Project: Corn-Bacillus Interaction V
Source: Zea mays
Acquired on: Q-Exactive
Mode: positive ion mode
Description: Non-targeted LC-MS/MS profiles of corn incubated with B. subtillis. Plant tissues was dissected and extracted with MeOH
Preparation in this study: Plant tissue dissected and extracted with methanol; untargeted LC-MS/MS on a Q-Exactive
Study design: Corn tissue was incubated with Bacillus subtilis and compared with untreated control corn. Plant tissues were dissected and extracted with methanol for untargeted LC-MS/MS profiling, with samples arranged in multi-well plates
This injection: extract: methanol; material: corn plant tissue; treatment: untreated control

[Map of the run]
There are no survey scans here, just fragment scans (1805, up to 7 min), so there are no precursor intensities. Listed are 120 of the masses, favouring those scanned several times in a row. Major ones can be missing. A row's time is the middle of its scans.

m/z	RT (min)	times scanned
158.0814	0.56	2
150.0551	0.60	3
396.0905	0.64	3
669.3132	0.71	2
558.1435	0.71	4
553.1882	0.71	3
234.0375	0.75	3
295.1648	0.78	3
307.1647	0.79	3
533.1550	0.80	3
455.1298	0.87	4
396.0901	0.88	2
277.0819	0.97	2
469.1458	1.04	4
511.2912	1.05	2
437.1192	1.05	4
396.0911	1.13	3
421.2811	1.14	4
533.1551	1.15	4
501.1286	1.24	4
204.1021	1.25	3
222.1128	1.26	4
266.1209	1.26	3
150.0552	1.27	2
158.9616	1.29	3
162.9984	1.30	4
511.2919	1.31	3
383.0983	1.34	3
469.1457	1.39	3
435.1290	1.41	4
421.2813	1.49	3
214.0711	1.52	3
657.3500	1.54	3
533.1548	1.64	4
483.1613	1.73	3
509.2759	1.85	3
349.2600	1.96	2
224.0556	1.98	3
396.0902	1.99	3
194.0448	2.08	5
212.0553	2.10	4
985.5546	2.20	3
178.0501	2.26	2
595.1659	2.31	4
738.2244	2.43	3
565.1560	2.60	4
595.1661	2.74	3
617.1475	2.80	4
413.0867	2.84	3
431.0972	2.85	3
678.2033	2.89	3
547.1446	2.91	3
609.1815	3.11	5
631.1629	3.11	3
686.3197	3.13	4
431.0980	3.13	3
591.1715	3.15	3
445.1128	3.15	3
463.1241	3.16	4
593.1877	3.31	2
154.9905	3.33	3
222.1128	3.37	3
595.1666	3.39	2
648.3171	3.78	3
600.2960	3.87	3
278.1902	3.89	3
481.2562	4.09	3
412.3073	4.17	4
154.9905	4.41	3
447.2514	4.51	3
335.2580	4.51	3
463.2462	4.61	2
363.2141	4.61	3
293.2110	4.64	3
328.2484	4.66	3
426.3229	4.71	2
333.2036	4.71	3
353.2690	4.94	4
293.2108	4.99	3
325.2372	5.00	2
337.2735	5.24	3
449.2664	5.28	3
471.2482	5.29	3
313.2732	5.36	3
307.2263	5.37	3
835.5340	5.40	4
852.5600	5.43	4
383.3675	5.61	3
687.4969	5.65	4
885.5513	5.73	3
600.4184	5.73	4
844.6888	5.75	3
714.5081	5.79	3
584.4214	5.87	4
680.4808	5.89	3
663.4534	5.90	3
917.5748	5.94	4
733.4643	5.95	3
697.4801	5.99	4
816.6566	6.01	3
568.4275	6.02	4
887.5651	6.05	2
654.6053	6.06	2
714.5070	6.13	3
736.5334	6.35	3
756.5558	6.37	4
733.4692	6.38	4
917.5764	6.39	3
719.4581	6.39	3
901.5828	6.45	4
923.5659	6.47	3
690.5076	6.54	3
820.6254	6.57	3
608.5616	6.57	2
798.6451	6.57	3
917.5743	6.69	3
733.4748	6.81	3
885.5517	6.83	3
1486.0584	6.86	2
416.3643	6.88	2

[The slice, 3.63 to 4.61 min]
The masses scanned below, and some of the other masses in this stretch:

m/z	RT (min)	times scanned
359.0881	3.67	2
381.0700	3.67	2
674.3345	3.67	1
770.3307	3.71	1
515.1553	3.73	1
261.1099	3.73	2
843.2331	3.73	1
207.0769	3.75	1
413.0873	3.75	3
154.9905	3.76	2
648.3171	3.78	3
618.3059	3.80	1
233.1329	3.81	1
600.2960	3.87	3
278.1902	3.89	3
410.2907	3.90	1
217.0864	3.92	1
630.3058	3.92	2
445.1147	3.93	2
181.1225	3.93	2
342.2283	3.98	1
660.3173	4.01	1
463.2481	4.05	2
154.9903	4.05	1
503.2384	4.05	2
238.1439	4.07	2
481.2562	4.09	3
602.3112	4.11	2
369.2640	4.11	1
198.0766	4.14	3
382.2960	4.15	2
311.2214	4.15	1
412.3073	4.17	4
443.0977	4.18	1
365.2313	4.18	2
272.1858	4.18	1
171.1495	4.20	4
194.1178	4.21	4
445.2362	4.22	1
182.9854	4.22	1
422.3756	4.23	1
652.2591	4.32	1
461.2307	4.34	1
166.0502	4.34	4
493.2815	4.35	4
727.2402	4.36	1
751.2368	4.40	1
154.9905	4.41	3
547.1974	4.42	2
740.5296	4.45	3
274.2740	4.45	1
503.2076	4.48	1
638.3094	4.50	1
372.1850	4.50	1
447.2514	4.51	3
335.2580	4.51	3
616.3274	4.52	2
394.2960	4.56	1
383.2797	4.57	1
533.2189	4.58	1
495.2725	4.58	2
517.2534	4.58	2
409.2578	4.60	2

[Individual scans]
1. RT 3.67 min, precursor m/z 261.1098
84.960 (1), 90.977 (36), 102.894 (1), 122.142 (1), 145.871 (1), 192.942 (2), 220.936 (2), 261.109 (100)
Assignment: Likely inorganic or metal-containing ion.

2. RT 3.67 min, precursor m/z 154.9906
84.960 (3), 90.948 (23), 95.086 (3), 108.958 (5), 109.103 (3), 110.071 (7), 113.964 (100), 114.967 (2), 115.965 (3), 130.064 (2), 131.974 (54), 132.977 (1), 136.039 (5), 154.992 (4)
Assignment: Likely inorganic or metal-containing ion.

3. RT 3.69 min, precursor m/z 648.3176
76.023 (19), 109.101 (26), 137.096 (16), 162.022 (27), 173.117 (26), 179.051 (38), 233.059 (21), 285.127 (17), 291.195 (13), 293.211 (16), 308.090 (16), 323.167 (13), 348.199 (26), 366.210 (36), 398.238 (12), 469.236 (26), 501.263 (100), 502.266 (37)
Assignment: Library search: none. No formula scored well. Fragments with one fitting formula: 137.096 C9H13O+, 109.101 C8H13+.

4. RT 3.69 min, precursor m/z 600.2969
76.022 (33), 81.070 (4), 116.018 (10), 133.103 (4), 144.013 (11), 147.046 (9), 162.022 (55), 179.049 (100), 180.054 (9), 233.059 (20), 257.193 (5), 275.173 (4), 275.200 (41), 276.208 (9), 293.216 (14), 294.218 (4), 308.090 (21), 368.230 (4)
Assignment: Tentative composition C28H46N3O9S+.
Peaks: 76.022 C2H6NS+; 162.022 C5H8NO3S+; 257.193 C15H29OS+; 275.200 C18H27O2+; 276.208 C16H26N3O+; 293.216 C15H33O3S+; 308.090 C10H18N3O6S+

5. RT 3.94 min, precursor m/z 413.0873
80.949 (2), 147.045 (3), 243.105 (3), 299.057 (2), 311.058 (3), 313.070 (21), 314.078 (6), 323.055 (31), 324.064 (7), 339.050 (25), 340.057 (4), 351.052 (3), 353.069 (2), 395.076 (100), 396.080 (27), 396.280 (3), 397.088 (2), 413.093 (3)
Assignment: Tentative composition C21H17O9+.
Peaks: 313.070 C17H13O6+; 323.055 C18H11O6+ (loss of C3H6O3); 339.050 C18H11O7+ (loss of C3H6O2); 395.076 C21H15O8+ (loss of H2O)

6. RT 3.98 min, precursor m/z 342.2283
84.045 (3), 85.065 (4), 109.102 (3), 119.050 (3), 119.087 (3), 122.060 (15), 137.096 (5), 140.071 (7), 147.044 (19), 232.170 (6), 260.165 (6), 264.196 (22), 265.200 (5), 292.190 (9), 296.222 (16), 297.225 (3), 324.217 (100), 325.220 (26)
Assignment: Best formula C18H31NO5 as [M+H]+; not identified further.
Peaks: 85.065 C5H9O+; 122.060 C7H8NO+; 137.096 C9H13O+; 140.071 C7H10NO2+; 147.044 C9H7O2+; 232.170 C15H22NO+; 260.165 C16H22NO2+; 264.196 C16H26NO2+ (loss of C2H6O3); 292.190 C17H26NO3+; 296.222 C17H30NO3+ (loss of CH2O2); 324.217 C18H30NO4+ (loss of H2O)

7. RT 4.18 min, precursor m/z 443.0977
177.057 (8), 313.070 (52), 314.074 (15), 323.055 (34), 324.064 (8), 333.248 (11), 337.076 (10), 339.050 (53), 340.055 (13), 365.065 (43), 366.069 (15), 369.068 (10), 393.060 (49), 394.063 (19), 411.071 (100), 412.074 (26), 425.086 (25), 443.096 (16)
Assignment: Ion C22H19O10+, likely [M+H]+ of C22H18O10; structure open.
Peaks: 313.070 C17H13O6+; 323.055 C18H11O6+; 339.050 C18H11O7+; 365.065 C20H13O7+ (loss of C2H6O3); 393.060 C21H13O8+; 411.071 C21H15O9+ (loss of CH4O); 425.086 C22H17O9+ (loss of H2O); 443.096 C22H19O10+ precursor

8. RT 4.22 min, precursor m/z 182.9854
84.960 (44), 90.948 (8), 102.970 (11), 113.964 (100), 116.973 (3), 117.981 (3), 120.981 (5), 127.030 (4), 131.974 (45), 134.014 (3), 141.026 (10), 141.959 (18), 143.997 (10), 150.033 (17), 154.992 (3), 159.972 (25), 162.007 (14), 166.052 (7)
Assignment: Likely inorganic or metal-containing ion.

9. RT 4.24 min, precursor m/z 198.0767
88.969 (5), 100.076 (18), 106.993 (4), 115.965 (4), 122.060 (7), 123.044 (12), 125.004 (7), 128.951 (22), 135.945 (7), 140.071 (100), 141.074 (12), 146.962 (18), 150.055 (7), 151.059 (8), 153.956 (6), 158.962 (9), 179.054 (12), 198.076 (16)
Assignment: Tentative composition C9H12NO4+. This spectrum alone may not be enough to confirm it.
Peaks: 100.076 C5H10NO+ (loss of C4H2O3); 122.060 C7H8NO+ (loss of C2H4O3); 123.044 C7H7O2+ (loss of C2H5NO2); 140.071 C7H10NO2+ (loss of C2H2O2); 150.055 C8H8NO2+ (loss of CH4O2); 198.076 C9H12NO4+ precursor
Structure candidates for C9H11NO4 [M+H]+, most likely first: 2-hydroxy-N-(2-hydroxy-4-methoxyphenyl)acetamide, COc1ccc(NC(=O)CO)c(O)c1, p=11%; other, p=89%

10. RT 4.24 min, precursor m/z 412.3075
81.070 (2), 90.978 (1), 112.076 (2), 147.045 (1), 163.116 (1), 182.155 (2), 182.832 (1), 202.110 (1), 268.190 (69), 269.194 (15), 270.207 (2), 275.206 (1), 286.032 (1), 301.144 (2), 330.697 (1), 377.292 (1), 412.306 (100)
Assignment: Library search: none. Ranked ion formulas (unconfirmed): C23H42NO5+ 0.19.

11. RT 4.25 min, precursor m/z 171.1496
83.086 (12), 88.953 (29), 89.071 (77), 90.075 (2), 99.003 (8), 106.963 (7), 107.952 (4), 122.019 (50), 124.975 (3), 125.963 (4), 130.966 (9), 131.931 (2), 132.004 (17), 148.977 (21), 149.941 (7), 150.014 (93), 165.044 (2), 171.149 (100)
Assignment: Tentative composition C9H19N2O+. This spectrum alone may not be enough to confirm it. Some main peaks are unassigned, so the spectrum may be mixed.

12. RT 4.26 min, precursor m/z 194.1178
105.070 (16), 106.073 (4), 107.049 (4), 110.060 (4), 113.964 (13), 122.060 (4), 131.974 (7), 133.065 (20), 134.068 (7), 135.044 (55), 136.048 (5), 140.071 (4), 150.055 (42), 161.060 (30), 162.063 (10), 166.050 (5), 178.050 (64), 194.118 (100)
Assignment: Tentative composition C11H16NO2+.
Peaks: 105.070 C8H9+ (loss of C3H7NO2); 107.049 C7H7O+ (loss of C4H9NO); 110.060 C6H8NO+ (loss of C5H8O); 122.060 C7H8NO+ (loss of C4H8O); 133.065 C9H9O+ (loss of C2H7NO); 135.044 C8H7O2+ (loss of C3H9N); 140.071 C7H10NO2+ (loss of C4H6); 150.055 C8H8NO2+ (loss of C3H8); 194.118 C11H16NO2+ precursor
Structure candidates for C11H15NO2 [M+H]+, most likely first: 3,4-Methylenedioxy-N-methylamphetamine (MDMA), CNC(C)Cc1ccc2c(c1)OCO2, p=13%; other, p=87%

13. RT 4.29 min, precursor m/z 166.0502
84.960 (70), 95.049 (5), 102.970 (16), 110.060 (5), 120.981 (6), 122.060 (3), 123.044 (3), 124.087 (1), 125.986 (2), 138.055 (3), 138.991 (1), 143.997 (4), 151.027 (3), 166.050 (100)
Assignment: Probably not a sample metabolite as such: calcium adduct ion, CaC2H12N3O3+.

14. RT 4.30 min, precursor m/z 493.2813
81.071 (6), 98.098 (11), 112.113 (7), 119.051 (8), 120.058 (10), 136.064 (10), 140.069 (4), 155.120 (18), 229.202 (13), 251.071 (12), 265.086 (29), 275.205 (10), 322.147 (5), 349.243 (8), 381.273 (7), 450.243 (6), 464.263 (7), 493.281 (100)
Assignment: Tentative composition C28H37N4O4+. A better scan would help confirm this.

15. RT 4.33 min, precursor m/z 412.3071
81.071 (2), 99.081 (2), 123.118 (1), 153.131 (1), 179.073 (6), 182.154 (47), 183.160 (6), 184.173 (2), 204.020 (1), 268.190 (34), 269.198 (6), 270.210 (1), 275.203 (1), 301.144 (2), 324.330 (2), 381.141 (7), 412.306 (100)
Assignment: Tentative composition C23H42NO5+. A better scan would help confirm this.
Peaks: 182.154 C11H20NO+; 268.190 C15H26NO3+; 412.306 C23H42NO5+ precursor

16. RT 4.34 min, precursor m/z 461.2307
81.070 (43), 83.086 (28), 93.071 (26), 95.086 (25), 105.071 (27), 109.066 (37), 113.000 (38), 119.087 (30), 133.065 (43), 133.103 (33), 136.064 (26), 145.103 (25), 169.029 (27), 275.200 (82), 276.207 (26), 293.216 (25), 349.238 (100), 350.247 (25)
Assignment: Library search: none. No formula scored well. Fragments with one fitting formula: 95.086 C7H11+, 83.086 C6H11+, 81.070 C6H9+.

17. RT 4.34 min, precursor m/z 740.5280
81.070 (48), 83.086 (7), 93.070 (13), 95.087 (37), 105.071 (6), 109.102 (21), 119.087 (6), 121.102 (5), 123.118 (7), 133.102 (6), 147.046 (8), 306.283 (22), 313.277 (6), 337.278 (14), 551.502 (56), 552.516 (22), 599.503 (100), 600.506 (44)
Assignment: Ion C41H75NO8P+, likely [M+H]+ of C41H74NO8P; structure open. Likely class: Glycerophospholipids.
Peaks: 81.070 C6H9+; 83.086 C6H11+; 93.070 C7H9+; 95.087 C7H11+; 105.071 C8H9+; 121.102 C9H13+; 123.118 C9H15+; 133.102 C10H13+; 337.278 C24H35N+•; 551.502 C35H67O4+; 552.516 C38H66NO+; 599.503 C39H67O4+

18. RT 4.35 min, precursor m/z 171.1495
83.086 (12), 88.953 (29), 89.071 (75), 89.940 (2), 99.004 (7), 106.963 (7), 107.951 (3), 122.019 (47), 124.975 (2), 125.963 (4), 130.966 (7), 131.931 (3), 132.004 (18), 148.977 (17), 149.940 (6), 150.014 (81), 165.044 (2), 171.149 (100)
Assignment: Tentative composition C9H19N2O+. This spectrum alone may not be enough to confirm it. Some main peaks are unassigned, so the spectrum may be mixed.

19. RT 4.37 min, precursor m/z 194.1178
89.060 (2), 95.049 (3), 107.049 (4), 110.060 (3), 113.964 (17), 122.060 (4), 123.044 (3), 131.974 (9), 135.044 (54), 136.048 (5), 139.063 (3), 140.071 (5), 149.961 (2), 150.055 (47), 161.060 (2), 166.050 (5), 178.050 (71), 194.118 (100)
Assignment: Ion C11H16NO2+, likely [M+H]+ of C11H15NO2; structure open.
Peaks: 95.049 C6H7O+ (loss of C5H9NO); 107.049 C7H7O+ (loss of C4H9NO); 110.060 C6H8NO+ (loss of C5H8O); 122.060 C7H8NO+ (loss of C4H8O); 123.044 C7H7O2+ (loss of C4H9N); 135.044 C8H7O2+ (loss of C3H9N); 140.071 C7H10NO2+ (loss of C4H6); 150.055 C8H8NO2+ (loss of C3H8); 194.118 C11H16NO2+ precursor

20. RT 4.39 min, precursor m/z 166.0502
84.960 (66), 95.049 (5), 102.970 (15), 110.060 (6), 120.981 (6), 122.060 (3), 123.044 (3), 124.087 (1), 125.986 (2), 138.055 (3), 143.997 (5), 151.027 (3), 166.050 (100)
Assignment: Probably not a sample metabolite as such: calcium adduct ion, CaC2H12N3O3+.

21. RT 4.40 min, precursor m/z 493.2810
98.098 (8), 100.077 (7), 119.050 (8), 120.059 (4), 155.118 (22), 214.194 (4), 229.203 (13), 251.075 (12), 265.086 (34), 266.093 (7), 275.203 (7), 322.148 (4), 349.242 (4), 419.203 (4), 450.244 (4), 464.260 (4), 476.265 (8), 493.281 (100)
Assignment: Tentative composition C28H37N4O4+. This spectrum alone may not be enough to confirm it.
Peaks: 155.118 C8H15N2O+; 229.203 C11H25N4O+; 265.086 C17H13O3+; 266.093 C15H12N3O2+; 493.281 C28H37N4O4+ precursor
Structure candidates for C28H36N4O4 [M+H]+, most likely first: O=C1C2c3cc(ccc3OC2c2ccc(O)cc2)C2CC(O)=NCCCN1CCCCNCCCN2, p=26%; O=C1CC2NCCCNCCCCN(CCCN1)C(=O)C=Cc1ccc(O)c(c1)Oc1ccc2cc1, p=6%; O=C1CC2NCCCNCCCCN(CCCN1)C(=O)C1c3c(cccc32)OC1c1ccc(O)cc1, p=4%; other, p=64%

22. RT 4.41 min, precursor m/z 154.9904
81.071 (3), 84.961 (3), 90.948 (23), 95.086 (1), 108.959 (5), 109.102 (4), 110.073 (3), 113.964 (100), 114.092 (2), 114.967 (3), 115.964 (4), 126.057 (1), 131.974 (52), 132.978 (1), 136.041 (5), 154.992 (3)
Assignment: Likely inorganic or metal-containing ion.

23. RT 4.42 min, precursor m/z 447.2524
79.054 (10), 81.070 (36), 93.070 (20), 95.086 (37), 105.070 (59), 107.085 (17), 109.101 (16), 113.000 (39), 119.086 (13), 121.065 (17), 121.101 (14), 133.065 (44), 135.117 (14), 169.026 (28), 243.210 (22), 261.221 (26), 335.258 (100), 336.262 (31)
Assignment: Tentative composition C22H40O7P+.
Peaks: 79.054 C6H7+; 81.070 C6H9+; 93.070 C7H9+; 95.086 C7H11+; 105.070 C8H9+; 107.085 C8H11+; 109.101 C8H13+; 113.000 CH6O4P+; 119.086 C9H11+; 121.065 C8H9O+; 121.101 C9H13+; 133.065 C9H9O+; 135.117 C10H15+; 169.026 C4H10O5P+; 243.210 C18H27+; 261.221 C18H29O+; 335.258 C21H35O3+
Structure candidates for C22H39O7P [M+H]+, most likely first: CCC=CCC=CCC=CCCCCCCCC(=O)OCC(O)COP(=O)(O)OC (in silico), p=17%; other, p=83%

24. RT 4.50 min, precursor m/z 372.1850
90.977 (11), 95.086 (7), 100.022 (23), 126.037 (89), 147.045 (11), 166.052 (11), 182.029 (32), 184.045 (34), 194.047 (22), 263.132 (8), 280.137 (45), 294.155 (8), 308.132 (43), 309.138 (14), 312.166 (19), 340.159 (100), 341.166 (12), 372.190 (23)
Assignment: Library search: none. No formula scored well. Precursor loses CH4O to 340.159. Fragments with one fitting formula: 95.086 C7H11+.

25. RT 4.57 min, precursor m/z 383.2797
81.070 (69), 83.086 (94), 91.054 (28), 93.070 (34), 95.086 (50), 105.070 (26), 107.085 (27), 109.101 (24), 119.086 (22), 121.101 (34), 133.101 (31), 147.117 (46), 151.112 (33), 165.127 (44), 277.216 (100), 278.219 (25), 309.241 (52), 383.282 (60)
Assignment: The ion is C22H39O5+.
Peaks: 81.070 C6H9+; 83.086 C6H11+; 91.054 C7H7+; 93.070 C7H9+; 95.086 C7H11+; 105.070 C8H9+; 107.085 C8H11+; 109.101 C8H13+; 119.086 C9H11+; 121.101 C9H13+; 133.101 C10H13+; 147.117 C11H15+; 151.112 C10H15O+; 165.127 C11H17O+; 277.216 C18H29O2+; 309.241 C19H33O3+ (loss of C3H6O2); 383.282 C22H39O5+ precursor

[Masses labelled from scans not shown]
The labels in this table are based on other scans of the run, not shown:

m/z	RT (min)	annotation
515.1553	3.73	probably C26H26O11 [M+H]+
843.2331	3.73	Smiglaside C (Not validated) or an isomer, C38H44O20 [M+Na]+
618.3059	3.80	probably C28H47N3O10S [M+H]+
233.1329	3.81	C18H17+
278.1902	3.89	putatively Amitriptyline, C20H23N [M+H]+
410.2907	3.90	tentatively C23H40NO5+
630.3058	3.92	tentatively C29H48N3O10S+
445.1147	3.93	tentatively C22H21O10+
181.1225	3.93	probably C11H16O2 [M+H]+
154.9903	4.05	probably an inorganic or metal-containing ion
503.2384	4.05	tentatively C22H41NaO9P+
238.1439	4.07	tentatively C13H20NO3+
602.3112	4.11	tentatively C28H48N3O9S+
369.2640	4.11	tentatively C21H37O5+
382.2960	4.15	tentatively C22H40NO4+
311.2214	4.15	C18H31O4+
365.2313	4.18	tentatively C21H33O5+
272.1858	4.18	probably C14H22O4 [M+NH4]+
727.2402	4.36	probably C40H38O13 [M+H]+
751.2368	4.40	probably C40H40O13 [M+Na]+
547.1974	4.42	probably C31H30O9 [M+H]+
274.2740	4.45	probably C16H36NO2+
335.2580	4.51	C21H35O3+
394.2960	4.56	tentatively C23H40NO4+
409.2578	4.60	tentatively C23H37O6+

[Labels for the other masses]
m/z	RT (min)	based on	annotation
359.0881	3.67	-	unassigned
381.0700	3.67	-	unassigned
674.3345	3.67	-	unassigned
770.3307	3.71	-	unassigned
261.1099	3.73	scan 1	probably an inorganic or metal-containing ion
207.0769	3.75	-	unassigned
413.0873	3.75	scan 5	tentatively C21H17O9+
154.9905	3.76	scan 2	probably an inorganic or metal-containing ion
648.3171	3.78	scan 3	unassigned
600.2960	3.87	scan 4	tentatively C28H46N3O9S+
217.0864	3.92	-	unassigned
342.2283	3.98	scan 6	probably C18H31NO5 [M+H]+
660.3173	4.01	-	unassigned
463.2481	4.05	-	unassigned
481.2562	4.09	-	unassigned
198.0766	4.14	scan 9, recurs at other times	tentatively C9H12NO4+ (perhaps background, or a peak's tail)
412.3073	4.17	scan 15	tentatively C23H42NO5+
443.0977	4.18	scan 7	probably C22H18O10 [M+H]+
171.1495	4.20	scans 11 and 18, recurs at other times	tentatively C9H19N2O+ (the spectrum may be mixed) (perhaps background, or a peak's tail)
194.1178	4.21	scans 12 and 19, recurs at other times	probably C11H15NO2 [M+H]+ (perhaps background, or a peak's tail)
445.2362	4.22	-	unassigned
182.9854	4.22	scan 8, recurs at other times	probably an inorganic or metal-containing ion (perhaps background, or a peak's tail)
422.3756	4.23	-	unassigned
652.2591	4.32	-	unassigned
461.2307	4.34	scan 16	unassigned
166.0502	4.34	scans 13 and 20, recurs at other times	probably a calcium adduct ion (perhaps background, or a peak's tail)
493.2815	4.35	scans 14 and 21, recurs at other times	tentatively C28H37N4O4+ (perhaps background, or a peak's tail)
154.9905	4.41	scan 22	probably an inorganic or metal-containing ion
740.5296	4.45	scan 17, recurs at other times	probably C41H74NO8P [M+H]+ (perhaps background, or a peak's tail)
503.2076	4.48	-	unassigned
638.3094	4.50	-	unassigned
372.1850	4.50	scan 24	unassigned
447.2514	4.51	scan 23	tentatively C22H40O7P+
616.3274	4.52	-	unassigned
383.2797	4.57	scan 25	C22H39O5+
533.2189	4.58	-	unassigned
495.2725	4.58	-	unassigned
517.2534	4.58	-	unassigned